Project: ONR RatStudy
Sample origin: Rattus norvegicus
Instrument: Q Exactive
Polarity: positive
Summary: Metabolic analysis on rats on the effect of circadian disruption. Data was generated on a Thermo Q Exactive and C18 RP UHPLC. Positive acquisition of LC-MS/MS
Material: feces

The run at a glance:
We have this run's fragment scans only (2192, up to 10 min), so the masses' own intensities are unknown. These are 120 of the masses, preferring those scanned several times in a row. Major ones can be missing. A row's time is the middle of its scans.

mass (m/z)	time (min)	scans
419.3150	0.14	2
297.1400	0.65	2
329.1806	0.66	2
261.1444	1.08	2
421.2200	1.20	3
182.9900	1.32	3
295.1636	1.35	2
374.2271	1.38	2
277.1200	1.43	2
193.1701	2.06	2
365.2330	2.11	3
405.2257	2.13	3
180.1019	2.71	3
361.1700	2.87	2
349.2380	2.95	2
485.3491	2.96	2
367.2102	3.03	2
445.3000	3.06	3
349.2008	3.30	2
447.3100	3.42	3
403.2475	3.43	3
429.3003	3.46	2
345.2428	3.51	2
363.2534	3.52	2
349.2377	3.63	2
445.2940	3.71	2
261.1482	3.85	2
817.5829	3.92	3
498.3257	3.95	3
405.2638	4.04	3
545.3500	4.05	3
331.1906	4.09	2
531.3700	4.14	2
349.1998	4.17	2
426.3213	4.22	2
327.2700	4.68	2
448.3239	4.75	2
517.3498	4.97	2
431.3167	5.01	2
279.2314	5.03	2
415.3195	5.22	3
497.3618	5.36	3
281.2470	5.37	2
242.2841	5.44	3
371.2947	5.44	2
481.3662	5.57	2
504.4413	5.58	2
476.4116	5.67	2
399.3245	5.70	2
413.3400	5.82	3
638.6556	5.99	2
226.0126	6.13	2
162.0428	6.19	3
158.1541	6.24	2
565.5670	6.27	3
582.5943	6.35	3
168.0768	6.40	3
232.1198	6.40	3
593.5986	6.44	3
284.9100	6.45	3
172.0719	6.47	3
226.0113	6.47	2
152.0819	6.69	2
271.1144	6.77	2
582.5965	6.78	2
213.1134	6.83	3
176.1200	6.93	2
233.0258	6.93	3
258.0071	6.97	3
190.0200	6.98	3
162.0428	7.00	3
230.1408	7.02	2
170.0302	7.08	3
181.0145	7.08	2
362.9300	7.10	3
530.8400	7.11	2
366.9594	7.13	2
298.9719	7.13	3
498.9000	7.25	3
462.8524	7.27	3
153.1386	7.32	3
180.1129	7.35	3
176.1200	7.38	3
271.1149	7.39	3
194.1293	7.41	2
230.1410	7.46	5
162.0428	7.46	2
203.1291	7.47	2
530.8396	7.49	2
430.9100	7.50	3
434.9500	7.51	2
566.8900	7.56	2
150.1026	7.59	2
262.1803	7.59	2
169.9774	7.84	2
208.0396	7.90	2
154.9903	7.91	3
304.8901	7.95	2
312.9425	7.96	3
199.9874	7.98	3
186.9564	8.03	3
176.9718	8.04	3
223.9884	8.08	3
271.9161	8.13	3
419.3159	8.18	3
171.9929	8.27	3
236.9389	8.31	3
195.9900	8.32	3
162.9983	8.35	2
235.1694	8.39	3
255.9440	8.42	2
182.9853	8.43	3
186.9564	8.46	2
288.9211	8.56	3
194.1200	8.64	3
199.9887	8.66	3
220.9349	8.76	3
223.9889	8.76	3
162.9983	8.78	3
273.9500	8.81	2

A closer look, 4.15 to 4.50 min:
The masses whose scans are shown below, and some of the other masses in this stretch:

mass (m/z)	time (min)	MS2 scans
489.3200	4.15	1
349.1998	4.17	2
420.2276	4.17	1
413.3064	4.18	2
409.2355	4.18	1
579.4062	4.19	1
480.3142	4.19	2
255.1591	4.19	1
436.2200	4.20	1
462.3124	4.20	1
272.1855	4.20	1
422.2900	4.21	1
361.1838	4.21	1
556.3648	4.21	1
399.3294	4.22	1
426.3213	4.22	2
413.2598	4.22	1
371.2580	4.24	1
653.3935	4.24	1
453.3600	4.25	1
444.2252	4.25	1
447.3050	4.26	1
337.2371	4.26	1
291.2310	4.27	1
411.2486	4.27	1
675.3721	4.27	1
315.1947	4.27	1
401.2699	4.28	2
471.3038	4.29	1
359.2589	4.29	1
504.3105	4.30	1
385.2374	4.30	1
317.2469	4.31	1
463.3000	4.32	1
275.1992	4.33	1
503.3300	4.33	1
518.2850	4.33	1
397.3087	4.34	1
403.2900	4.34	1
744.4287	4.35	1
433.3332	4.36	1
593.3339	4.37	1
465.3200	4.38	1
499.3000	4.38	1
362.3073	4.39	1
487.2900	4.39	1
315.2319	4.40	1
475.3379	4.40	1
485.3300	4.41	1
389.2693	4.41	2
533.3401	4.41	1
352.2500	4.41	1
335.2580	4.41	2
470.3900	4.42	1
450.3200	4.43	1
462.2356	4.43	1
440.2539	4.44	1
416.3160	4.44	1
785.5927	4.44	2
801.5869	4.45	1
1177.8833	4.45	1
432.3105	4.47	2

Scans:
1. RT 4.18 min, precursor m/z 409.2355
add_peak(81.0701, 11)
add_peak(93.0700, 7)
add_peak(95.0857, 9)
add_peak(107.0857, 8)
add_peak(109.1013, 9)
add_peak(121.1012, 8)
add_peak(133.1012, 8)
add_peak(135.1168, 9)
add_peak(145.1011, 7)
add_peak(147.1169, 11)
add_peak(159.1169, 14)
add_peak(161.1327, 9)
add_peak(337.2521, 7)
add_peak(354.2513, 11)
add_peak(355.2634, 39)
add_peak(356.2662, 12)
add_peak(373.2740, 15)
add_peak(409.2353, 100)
Ion formula probably C24H34NaO4+.
Peak formulas, by exact mass:
81.0701: C6H9+
93.0700: C7H9+
95.0857: C7H11+
107.0857: C8H11+
109.1013: C8H13+
121.1012: C9H13+
133.1012: C10H13+
135.1168: C10H15+
145.1011: C11H13+
147.1169: C11H15+
159.1169: C12H15+
161.1327: C12H17+
409.2353: C24H34NaO4+ (precursor)

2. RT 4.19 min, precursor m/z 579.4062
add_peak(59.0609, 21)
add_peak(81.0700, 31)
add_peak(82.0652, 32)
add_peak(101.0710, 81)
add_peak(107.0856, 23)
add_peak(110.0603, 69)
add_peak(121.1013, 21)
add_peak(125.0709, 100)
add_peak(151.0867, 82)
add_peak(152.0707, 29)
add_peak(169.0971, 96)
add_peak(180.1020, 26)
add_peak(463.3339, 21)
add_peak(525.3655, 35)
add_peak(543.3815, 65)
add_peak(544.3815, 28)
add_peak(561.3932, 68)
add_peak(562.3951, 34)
Neutral losses: H2O to 561.3932. Small ions: 121.1013 C9H13+, 107.0856 C8H11+, 101.0710 C4H9N2O+, 82.0652 C5H8N+, 81.0700 C6H9+, 59.0609 C2H7N2+.

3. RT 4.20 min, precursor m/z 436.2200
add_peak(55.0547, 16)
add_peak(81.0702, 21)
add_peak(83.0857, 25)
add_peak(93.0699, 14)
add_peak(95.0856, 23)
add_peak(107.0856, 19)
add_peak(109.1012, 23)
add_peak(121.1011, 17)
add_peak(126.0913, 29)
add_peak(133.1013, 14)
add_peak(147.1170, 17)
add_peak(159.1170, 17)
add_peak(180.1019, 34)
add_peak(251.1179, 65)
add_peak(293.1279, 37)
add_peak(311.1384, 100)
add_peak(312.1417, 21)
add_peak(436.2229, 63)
Small ions: 159.1170 C12H15+, 147.1170 C11H15+, 133.1013 C10H13+, 121.1011 C9H13+, 109.1012 C8H13+, 107.0856 C8H11+, 95.0856 C7H11+, 93.0699 C7H9+, 83.0857 C6H11+, 81.0702 C6H9+, 55.0547 C4H7+.

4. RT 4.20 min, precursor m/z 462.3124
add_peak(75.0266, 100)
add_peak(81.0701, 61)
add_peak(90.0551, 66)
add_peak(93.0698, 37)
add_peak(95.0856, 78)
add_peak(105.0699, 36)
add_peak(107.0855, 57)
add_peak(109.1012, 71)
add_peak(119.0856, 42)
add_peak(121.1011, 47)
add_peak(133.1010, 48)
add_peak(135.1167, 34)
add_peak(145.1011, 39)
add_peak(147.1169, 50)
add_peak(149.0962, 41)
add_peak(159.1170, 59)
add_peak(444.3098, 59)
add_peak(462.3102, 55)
Small ions: 159.1170 C12H15+, 147.1169 C11H15+, 145.1011 C11H13+, 135.1167 C10H15+, 133.1010 C10H13+, 121.1011 C9H13+, 119.0856 C9H11+, 109.1012 C8H13+, 107.0855 C8H11+, 105.0699 C8H9+, 95.0856 C7H11+, 93.0698 C7H9+, 90.0551 C3H8NO2+, 81.0701 C6H9+.

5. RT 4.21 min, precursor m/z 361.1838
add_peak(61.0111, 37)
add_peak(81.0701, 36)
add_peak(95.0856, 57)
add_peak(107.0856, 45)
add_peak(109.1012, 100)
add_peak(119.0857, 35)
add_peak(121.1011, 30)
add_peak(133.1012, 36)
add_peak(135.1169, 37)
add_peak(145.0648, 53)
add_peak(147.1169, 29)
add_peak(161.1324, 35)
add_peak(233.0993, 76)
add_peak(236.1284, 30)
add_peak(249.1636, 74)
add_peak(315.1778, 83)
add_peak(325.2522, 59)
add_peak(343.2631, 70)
Ion formula probably C21H29O3S+.
Peak formulas, by exact mass:
61.0111: C2H5S+
81.0701: C6H9+
95.0856: C7H11+
107.0856: C8H11+
109.1012: C8H13+
119.0857: C9H11+
121.1011: C9H13+
133.1012: C10H13+
135.1169: C10H15+
145.0648: C10H9O+
147.1169: C11H15+
161.1324: C12H17+
233.0993: C14H17OS+
249.1636: C19H21+
315.1778: C20H27OS+ (loss of CH2O2)

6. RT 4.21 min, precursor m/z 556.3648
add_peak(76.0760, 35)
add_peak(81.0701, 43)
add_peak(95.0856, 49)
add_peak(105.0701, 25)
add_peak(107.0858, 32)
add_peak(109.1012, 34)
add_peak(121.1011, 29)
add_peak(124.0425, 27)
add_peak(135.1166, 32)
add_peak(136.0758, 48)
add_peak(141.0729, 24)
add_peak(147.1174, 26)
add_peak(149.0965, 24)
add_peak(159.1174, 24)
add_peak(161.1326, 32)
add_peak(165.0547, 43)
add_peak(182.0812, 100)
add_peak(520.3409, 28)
Tyr-DCA, CC(CCC(=O)NC(Cc1ccc(O)cc1)C(=O)O)C1CCC2C3CCC4CC(O)CCC4(C)C3CC(O)C12C or a close isomer (C33H49NO6, [M+H]+). Likely class: Steroids and steroid derivatives.
Ranked candidates for C33H49NO6 [M+H]+:
Tyr-DCA, CC(CCC(=O)NC(Cc1ccc(O)cc1)C(=O)O)C1CCC2C3CCC4CC(O)CCC4(C)C3CC(O)C12C (33%)
Tyr-CDCA, CC(CCC(=O)NC(Cc1ccc(O)cc1)C(=O)O)C1CCC2C3C(O)CC4CC(O)CCC4(C)C3CCC12C (8%)
not listed (59%)
Peak formulas, by exact mass:
76.0760: C3H10NO+
81.0701: C6H9+
95.0856: C7H11+
105.0701: C8H9+
107.0858: C8H11+
109.1012: C8H13+
121.1011: C9H13+
135.1166: C10H15+
136.0758: C8H10NO+
147.1174: C11H15+
149.0965: C10H13O+
159.1174: C12H15+
161.1326: C12H17+
165.0547: C9H9O3+
182.0812: C9H12NO3+
520.3409: C33H46NO4+ (loss of 2 H2O)

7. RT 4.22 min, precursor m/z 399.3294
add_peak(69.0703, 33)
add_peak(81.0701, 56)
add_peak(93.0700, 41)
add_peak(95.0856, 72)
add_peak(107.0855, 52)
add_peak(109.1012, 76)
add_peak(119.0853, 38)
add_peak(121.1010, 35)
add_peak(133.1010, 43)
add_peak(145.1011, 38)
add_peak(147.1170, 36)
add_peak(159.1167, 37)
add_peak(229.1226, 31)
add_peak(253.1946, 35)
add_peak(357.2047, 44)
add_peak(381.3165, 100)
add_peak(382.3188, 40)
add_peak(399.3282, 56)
Ion formula probably C27H43O2+.
Peak formulas, by exact mass:
69.0703: C5H9+
81.0701: C6H9+
93.0700: C7H9+
95.0856: C7H11+
107.0855: C8H11+
109.1012: C8H13+
119.0853: C9H11+
121.1010: C9H13+
133.1010: C10H13+
145.1011: C11H13+
147.1170: C11H15+
159.1167: C12H15+
229.1226: C15H17O2+
253.1946: C19H25+
381.3165: C27H41O+ (loss of H2O)
399.3282: C27H43O2+ (precursor)

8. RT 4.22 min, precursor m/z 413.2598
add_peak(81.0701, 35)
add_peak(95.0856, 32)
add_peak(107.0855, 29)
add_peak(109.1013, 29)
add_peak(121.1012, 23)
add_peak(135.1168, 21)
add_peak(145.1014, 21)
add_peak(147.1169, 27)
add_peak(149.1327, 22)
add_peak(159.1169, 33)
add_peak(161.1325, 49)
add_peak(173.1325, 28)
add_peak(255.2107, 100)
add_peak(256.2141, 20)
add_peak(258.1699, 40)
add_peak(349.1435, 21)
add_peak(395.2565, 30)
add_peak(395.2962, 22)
Small ions: 173.1325 C13H17+, 161.1325 C12H17+, 159.1169 C12H15+, 149.1327 C11H17+, 147.1169 C11H15+, 145.1014 C11H13+, 135.1168 C10H15+, 121.1012 C9H13+, 109.1013 C8H13+, 107.0855 C8H11+, 95.0856 C7H11+, 81.0701 C6H9+.

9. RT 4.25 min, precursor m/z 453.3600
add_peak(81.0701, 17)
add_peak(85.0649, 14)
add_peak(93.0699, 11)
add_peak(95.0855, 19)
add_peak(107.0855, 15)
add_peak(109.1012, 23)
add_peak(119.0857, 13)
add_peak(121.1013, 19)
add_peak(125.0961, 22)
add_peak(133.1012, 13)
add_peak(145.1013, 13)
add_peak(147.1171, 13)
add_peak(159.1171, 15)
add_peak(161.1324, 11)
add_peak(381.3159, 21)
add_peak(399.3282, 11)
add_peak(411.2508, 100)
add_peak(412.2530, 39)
Composition C27H49O5+; not identified further. Likely class: Steroids and steroid derivatives.
Peak formulas, by exact mass:
81.0701: C6H9+
85.0649: C5H9O+
93.0699: C7H9+
95.0855: C7H11+
107.0855: C8H11+
109.1012: C8H13+
119.0857: C9H11+
121.1013: C9H13+
125.0961: C8H13O+
133.1012: C10H13+
145.1013: C11H13+
147.1171: C11H15+
159.1171: C12H15+
161.1324: C12H17+
381.3159: C27H41O+
399.3282: C27H43O2+ (loss of 3 H2O)

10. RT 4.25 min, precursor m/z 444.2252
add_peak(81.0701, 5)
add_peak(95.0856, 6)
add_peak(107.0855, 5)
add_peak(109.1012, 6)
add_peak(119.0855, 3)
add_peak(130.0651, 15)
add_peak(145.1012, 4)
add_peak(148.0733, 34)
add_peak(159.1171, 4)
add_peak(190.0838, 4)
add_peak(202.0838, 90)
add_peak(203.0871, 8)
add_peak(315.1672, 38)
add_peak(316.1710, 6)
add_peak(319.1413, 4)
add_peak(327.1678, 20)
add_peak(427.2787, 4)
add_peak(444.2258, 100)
Ion formula probably C25H31N3NaO3+. This scan alone may not settle the call.
Peak formulas, by exact mass:
81.0701: C6H9+
95.0856: C7H11+
107.0855: C8H11+
109.1012: C8H13+
130.0651: C9H8N+
145.1012: C11H13+
148.0733: C7H11NNaO+
159.1171: C12H15+
190.0838: C9H13NNaO2+
202.0838: C10H13NNaO2+
315.1672: C16H24N2NaO3+
319.1413: C18H20N2NaO2+
327.1678: C17H24N2NaO3+
444.2258: C25H31N3NaO3+ (precursor)

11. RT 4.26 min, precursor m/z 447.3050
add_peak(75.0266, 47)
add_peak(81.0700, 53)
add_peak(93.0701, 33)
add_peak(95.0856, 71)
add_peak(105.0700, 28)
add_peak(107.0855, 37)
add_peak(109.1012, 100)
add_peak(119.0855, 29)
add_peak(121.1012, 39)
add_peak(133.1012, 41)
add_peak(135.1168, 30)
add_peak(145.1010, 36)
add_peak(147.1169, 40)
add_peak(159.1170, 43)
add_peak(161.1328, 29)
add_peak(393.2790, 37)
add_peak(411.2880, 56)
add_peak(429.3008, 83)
Small ions: 161.1328 C12H17+, 159.1170 C12H15+, 147.1169 C11H15+, 145.1010 C11H13+, 135.1168 C10H15+, 133.1012 C10H13+, 121.1012 C9H13+, 119.0855 C9H11+, 109.1012 C8H13+, 107.0855 C8H11+, 105.0700 C8H9+, 95.0856 C7H11+, 93.0701 C7H9+, 81.0700 C6H9+.

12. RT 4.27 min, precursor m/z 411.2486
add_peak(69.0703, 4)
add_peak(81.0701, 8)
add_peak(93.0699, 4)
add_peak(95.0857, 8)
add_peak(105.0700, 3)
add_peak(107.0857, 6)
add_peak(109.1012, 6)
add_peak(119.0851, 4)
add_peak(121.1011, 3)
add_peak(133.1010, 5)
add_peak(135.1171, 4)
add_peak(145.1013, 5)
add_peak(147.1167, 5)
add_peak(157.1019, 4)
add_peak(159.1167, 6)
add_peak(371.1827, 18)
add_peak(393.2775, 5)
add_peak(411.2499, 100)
Ion C24H36NaO4+, likely [M+Na]+ of C24H36O4; structure open.
Peak formulas, by exact mass:
69.0703: C5H9+
81.0701: C6H9+
93.0699: C7H9+
95.0857: C7H11+
105.0700: C8H9+
107.0857: C8H11+
109.1012: C8H13+
119.0851: C9H11+
121.1011: C9H13+
133.1010: C10H13+
135.1171: C10H15+
145.1013: C11H13+
147.1167: C11H15+
157.1019: C12H13+
159.1167: C12H15+
411.2499: C24H36NaO4+ (precursor)

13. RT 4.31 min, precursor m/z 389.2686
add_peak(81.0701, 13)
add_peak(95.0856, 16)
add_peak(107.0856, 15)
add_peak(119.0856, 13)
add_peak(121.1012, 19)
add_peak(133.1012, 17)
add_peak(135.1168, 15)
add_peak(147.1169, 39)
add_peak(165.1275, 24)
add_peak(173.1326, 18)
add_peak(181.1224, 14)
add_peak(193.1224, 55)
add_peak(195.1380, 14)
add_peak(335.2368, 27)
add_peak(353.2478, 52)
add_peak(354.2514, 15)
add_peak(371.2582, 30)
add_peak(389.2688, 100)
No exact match. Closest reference: ChenoDeoxyCholic acid, CC(CCC(=O)O)C1CCC2C3C(O)CC4CC(O)CCC4(C)C3CCC12C ([M+H-H2O]+ 375.2894), shifted by +13.9793 (+O -H2). That gives C24H37O4+. The link is tentative.
Peak formulas, by exact mass:
81.0701: C6H9+
95.0856: C7H11+
107.0856: C8H11+
119.0856: C9H11+
121.1012: C9H13+
133.1012: C10H13+
135.1168: C10H15+
147.1169: C11H15+
165.1275: C11H17O+
173.1326: C13H17+
181.1224: C11H17O2+
193.1224: C12H17O2+
195.1380: C12H19O2+
335.2368: C24H31O+ (loss of 3 H2O)
353.2478: C24H33O2+ (loss of 2 H2O)
371.2582: C24H35O3+ (loss of H2O)
389.2688: C24H37O4+ (precursor)

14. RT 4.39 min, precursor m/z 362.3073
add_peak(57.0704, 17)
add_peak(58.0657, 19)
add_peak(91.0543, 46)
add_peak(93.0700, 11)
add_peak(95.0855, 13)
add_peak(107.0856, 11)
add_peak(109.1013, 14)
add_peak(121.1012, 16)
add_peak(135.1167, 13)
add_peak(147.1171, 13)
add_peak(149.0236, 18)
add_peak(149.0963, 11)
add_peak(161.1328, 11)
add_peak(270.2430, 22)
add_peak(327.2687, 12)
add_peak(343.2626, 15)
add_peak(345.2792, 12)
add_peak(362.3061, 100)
Ion formula probably C23H40NO2+. This scan alone may not settle the call.
Peak formulas, by exact mass:
57.0704: C4H9+
58.0657: C3H8N+
91.0543: C7H7+
93.0700: C7H9+
95.0855: C7H11+
107.0856: C8H11+
109.1013: C8H13+
121.1012: C9H13+
135.1167: C10H15+
147.1171: C11H15+
149.0963: C10H13O+
161.1328: C12H17+
270.2430: C16H32NO2+ (loss of C7H8)
327.2687: C23H35O+ (loss of H2O + NH3)
345.2792: C23H37O2+ (loss of NH3)
362.3061: C23H40NO2+ (precursor)

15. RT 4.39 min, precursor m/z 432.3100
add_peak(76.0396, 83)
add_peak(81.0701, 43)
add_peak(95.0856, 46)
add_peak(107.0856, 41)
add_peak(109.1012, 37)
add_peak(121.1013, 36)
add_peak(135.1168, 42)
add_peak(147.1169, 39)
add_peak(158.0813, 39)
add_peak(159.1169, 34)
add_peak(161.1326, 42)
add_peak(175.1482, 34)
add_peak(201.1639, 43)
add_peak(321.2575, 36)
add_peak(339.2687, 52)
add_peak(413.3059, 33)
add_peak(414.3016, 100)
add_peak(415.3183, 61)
Likely Glycoursodeoxycholic acid, CC(CCC(=O)NCC(=O)O)C1CCC2C3C(O)CC4CC(O)CCC4(C)C3CCC12C or a close isomer (C26H43NO5, [M+H-H2O]+). Likely class: Steroids and steroid derivatives.
Ranked candidates:
Glycoursodeoxycholic acid, CC(CCC(=O)NCC(=O)O)C1CCC2C3C(O)CC4CC(O)CCC4(C)C3CCC12C as [M+H-H2O]+ (35%)
CC(CCC(=O)NCC(=O)O)C1CCC2C3CC=C4CC(O)CCC4(C)C3CCC12C as [M+H]+ (9%)
glycodeoxycholic acid, CC(CCC(=O)NCC(=O)O)C1CCC2C3CCC4CC(O)CCC4(C)C3CC(O)C12C as [M+H-H2O]+ (8%)
Glycohyodeoxycholic acid, CC(CCC(=O)NCC(=O)O)C1CCC2C3CC(O)C4CC(O)CCC4(C)C3CCC12C as [M+H-H2O]+ (5%)
not listed (43%)
Peak formulas, by exact mass:
76.0396: C2H6NO2+
81.0701: C6H9+
95.0856: C7H11+
107.0856: C8H11+
109.1012: C8H13+
121.1013: C9H13+
135.1168: C10H15+
147.1169: C11H15+
158.0813: C7H12NO3+
159.1169: C12H15+
161.1326: C12H17+
175.1482: C13H19+
201.1639: C15H21+
321.2575: C24H33+
339.2687: C24H35O+ (loss of C2H7NO3)
414.3016: C26H40NO3+ (loss of H2O)

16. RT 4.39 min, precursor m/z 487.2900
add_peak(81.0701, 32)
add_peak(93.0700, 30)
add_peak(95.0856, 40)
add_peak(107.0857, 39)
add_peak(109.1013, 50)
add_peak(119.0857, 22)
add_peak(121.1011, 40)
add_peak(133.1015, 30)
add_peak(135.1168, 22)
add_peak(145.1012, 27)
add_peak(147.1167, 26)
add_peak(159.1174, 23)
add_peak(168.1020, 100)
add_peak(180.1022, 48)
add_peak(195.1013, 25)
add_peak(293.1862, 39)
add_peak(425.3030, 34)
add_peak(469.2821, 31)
Neutral losses: H2O to 469.2821. Small ions: 159.1174 C12H15+, 147.1167 C11H15+, 145.1012 C11H13+, 135.1168 C10H15+, 133.1015 C10H13+, 121.1011 C9H13+, 119.0857 C9H11+, 109.1013 C8H13+, 107.0857 C8H11+, 95.0856 C7H11+, 93.0700 C7H9+, 81.0701 C6H9+. Candidate ion formulas, none certain: C26H39N4O5+ 0.15.

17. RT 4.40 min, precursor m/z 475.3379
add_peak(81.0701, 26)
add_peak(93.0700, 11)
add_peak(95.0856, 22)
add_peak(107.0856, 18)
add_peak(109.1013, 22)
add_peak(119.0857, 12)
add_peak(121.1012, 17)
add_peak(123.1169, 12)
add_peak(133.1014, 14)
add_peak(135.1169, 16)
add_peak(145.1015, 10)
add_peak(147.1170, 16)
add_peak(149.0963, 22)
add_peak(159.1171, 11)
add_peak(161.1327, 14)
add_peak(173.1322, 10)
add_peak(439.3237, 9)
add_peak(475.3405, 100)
Ion formula probably C29H47O5+.
Peak formulas, by exact mass:
81.0701: C6H9+
93.0700: C7H9+
95.0856: C7H11+
107.0856: C8H11+
109.1013: C8H13+
119.0857: C9H11+
121.1012: C9H13+
123.1169: C9H15+
133.1014: C10H13+
135.1169: C10H15+
145.1015: C11H13+
147.1170: C11H15+
149.0963: C10H13O+
159.1171: C12H15+
161.1327: C12H17+
173.1322: C13H17+
439.3237: C29H43O3+ (loss of 2 H2O)
475.3405: C29H47O5+ (precursor)

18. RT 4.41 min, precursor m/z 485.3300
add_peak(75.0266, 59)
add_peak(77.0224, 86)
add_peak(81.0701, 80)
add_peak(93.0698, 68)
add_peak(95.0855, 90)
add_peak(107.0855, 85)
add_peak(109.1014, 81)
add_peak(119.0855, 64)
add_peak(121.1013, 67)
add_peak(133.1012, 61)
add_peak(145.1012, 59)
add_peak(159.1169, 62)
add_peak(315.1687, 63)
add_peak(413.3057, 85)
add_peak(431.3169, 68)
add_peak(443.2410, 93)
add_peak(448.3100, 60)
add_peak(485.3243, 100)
Ion formula probably C30H45O5+. This scan alone may not settle the call.
Peak formulas, by exact mass:
77.0224: C2H5O3+
81.0701: C6H9+
93.0698: C7H9+
95.0855: C7H11+
107.0855: C8H11+
109.1014: C8H13+
119.0855: C9H11+
121.1013: C9H13+
133.1012: C10H13+
145.1012: C11H13+
159.1169: C12H15+
413.3057: C27H41O3+ (loss of C3H4O2)
431.3169: C27H43O4+ (loss of C3H2O)
485.3243: C30H45O5+ (precursor)

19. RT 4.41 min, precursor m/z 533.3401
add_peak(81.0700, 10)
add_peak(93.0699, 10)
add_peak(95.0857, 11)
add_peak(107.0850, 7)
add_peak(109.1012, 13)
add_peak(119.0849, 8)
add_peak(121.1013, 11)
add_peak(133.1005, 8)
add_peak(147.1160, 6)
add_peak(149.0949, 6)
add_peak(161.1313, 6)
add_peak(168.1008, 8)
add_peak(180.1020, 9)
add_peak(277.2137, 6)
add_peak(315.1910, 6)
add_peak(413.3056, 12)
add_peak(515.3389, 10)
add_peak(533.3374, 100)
Small ions: 121.1013 C9H13+, 119.0849 C9H11+, 109.1012 C8H13+, 107.0850 C8H11+, 95.0857 C7H11+, 93.0699 C7H9+, 81.0700 C6H9+.

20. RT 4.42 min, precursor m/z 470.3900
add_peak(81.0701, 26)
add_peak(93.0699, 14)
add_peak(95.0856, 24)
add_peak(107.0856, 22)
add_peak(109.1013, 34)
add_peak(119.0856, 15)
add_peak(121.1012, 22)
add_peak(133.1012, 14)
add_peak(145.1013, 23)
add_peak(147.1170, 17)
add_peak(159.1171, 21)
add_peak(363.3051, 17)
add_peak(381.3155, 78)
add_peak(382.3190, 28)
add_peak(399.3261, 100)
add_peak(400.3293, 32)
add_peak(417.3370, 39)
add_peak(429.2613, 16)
Small ions: 159.1171 C12H15+, 147.1170 C11H15+, 145.1013 C11H13+, 133.1012 C10H13+, 121.1012 C9H13+, 119.0856 C9H11+, 109.1013 C8H13+, 107.0856 C8H11+, 95.0856 C7H11+, 93.0699 C7H9+, 81.0701 C6H9+.

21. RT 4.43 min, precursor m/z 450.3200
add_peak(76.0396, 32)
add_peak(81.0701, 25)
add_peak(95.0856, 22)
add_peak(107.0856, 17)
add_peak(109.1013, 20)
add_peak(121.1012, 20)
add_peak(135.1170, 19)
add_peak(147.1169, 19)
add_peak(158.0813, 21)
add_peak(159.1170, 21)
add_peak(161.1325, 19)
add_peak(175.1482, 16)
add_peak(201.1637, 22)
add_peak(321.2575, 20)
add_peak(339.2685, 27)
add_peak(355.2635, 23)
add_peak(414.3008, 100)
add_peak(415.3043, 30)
Comes out with scan 15, and the two masses fit one molecule, C26H43NO5, as [M+H-H2O]+ there and [M+H]+ here. Level 2: Glycoursodeoxycholic acid | C26H43NO5 | [M+H]+ | CC(CCC(=O)NCC(=O)O)C1CCC2C3C(O)CC4CC(O)CCC4(C)C3CCC12C The spectrum does not separate it from glycodeoxycholic acid (CC(CCC(=O)NCC(=O)O)C1CCC2C3CCC4CC(O)CCC4(C)C3CC(O)C12C). (Lipids and lipid-like molecules / Steroids and steroid derivatives).
Peak formulas, by exact mass:
76.0396: C2H6NO2+
81.0701: C6H9+
95.0856: C7H11+
107.0856: C8H11+
109.1013: C8H13+
121.1012: C9H13+
135.1170: C10H15+
147.1169: C11H15+
158.0813: C7H12NO3+
159.1170: C12H15+
161.1325: C12H17+
175.1482: C13H19+
201.1637: C15H21+
321.2575: C24H33+
339.2685: C24H35O+
414.3008: C26H40NO3+ (loss of 2 H2O)

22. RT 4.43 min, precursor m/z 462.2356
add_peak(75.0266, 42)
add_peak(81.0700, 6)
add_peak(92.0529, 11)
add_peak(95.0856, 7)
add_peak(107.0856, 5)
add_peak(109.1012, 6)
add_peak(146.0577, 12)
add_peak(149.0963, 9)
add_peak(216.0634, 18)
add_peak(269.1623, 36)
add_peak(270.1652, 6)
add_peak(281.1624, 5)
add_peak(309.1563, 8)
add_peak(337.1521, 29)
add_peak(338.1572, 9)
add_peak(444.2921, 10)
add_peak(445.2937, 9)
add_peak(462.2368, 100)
Small ions: 109.1012 C8H13+, 107.0856 C8H11+, 95.0856 C7H11+, 81.0700 C6H9+.

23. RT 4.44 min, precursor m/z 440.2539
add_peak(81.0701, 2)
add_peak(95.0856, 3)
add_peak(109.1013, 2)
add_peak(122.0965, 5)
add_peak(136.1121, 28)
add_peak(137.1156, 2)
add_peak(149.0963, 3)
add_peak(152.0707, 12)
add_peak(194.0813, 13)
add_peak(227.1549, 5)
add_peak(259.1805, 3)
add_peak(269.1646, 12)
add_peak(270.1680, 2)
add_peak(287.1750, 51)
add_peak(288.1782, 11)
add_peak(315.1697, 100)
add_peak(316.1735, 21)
Ion formula probably C25H34N3O4+. This spectrum alone may not be enough to confirm it.
Peak formulas, by exact mass:
122.0965: C8H12N+
136.1121: C9H14N+
152.0707: C8H10NO2+
194.0813: C10H12NO3+
227.1549: C15H19N2+
269.1646: C17H21N2O+
287.1750: C17H23N2O2+
315.1697: C18H23N2O3+

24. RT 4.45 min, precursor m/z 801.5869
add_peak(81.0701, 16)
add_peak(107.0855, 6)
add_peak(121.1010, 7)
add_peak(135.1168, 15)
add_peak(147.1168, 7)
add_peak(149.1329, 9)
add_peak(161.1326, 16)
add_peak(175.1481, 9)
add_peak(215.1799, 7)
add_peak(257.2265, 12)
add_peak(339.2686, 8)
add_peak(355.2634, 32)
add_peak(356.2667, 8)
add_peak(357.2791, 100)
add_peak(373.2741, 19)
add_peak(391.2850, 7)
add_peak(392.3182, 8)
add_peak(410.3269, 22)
Small ions: 161.1326 C12H17+, 149.1329 C11H17+, 147.1168 C11H15+, 135.1168 C10H15+, 121.1010 C9H13+, 107.0855 C8H11+, 81.0701 C6H9+.

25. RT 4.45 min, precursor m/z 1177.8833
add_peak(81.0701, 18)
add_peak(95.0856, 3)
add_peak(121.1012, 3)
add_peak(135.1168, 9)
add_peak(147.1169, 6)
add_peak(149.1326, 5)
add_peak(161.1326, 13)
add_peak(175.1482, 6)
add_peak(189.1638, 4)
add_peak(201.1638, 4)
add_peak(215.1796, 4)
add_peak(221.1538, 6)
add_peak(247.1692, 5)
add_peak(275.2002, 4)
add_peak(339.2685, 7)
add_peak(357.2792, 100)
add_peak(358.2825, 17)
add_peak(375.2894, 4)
Small ions: 161.1326 C12H17+, 149.1326 C11H17+, 147.1169 C11H15+, 135.1168 C10H15+, 81.0701 C6H9+.

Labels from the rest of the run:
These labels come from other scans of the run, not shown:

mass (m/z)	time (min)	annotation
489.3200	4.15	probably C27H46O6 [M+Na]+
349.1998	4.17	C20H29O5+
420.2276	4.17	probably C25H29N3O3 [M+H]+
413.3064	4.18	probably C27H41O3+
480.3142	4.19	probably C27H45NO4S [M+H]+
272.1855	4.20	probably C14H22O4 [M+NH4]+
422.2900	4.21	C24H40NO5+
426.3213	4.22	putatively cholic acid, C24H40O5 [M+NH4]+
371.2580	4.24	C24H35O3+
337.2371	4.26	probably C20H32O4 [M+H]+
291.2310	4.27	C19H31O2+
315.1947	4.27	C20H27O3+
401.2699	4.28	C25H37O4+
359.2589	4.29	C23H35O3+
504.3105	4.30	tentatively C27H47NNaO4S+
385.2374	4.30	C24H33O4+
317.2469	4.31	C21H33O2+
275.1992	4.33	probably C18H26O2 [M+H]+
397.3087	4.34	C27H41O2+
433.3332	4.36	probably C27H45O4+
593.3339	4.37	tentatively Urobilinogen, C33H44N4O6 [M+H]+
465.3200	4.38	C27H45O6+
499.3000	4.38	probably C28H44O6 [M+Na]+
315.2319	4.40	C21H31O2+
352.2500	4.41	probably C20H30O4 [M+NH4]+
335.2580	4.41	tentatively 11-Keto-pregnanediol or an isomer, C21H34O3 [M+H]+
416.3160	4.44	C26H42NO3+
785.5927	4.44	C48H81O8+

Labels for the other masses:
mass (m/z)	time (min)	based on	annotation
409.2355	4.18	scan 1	tentatively C24H34NaO4+
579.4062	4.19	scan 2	unknown
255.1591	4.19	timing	probably [M+H]+ of the molecule that gives 272.1855 (C14H22O4)
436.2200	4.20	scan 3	unknown
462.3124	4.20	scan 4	unknown
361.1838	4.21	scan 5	tentatively C21H29O3S+
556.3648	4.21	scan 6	Tyr-DCA or an isomer, C33H49NO6 [M+H]+
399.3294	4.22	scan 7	tentatively C27H43O2+
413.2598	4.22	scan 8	unknown
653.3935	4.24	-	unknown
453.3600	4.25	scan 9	C27H49O5+
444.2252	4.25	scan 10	tentatively C25H31N3NaO3+
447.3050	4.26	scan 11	unknown
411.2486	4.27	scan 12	probably C24H36O4 [M+Na]+
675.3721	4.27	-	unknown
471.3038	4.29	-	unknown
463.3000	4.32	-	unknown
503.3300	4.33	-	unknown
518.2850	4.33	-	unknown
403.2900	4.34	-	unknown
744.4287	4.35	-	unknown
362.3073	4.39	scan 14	tentatively C23H40NO2+
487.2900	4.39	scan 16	unknown
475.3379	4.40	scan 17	tentatively C29H47O5+
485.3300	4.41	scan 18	tentatively C30H45O5+
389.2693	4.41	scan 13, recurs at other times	C24H37O4+ (perhaps background, or a peak's tail)
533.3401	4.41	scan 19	unknown
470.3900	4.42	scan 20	unknown
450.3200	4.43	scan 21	putatively Glycoursodeoxycholic acid or an isomer, C26H43NO5 [M+H]+
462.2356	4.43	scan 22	unknown
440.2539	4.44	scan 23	tentatively C25H34N3O4+
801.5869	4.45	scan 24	unknown
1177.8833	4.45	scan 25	unknown
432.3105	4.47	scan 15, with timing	probably [M+H-H2O]+ of the molecule that gives 450.3200 (putatively Glycoursodeoxycholic acid or an isomer)

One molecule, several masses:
- At 4.20 min, 2 masses probably come from one molecule, C14H22O4: 272.1855 [M+NH4]+ and 255.1591 [M+H]+.
- At 4.43 min, 2 masses probably come from one molecule, putatively Glycoursodeoxycholic acid or an isomer (C26H43NO5): 450.3200 [M+H]+ and 432.3105 [M+H-H2O]+.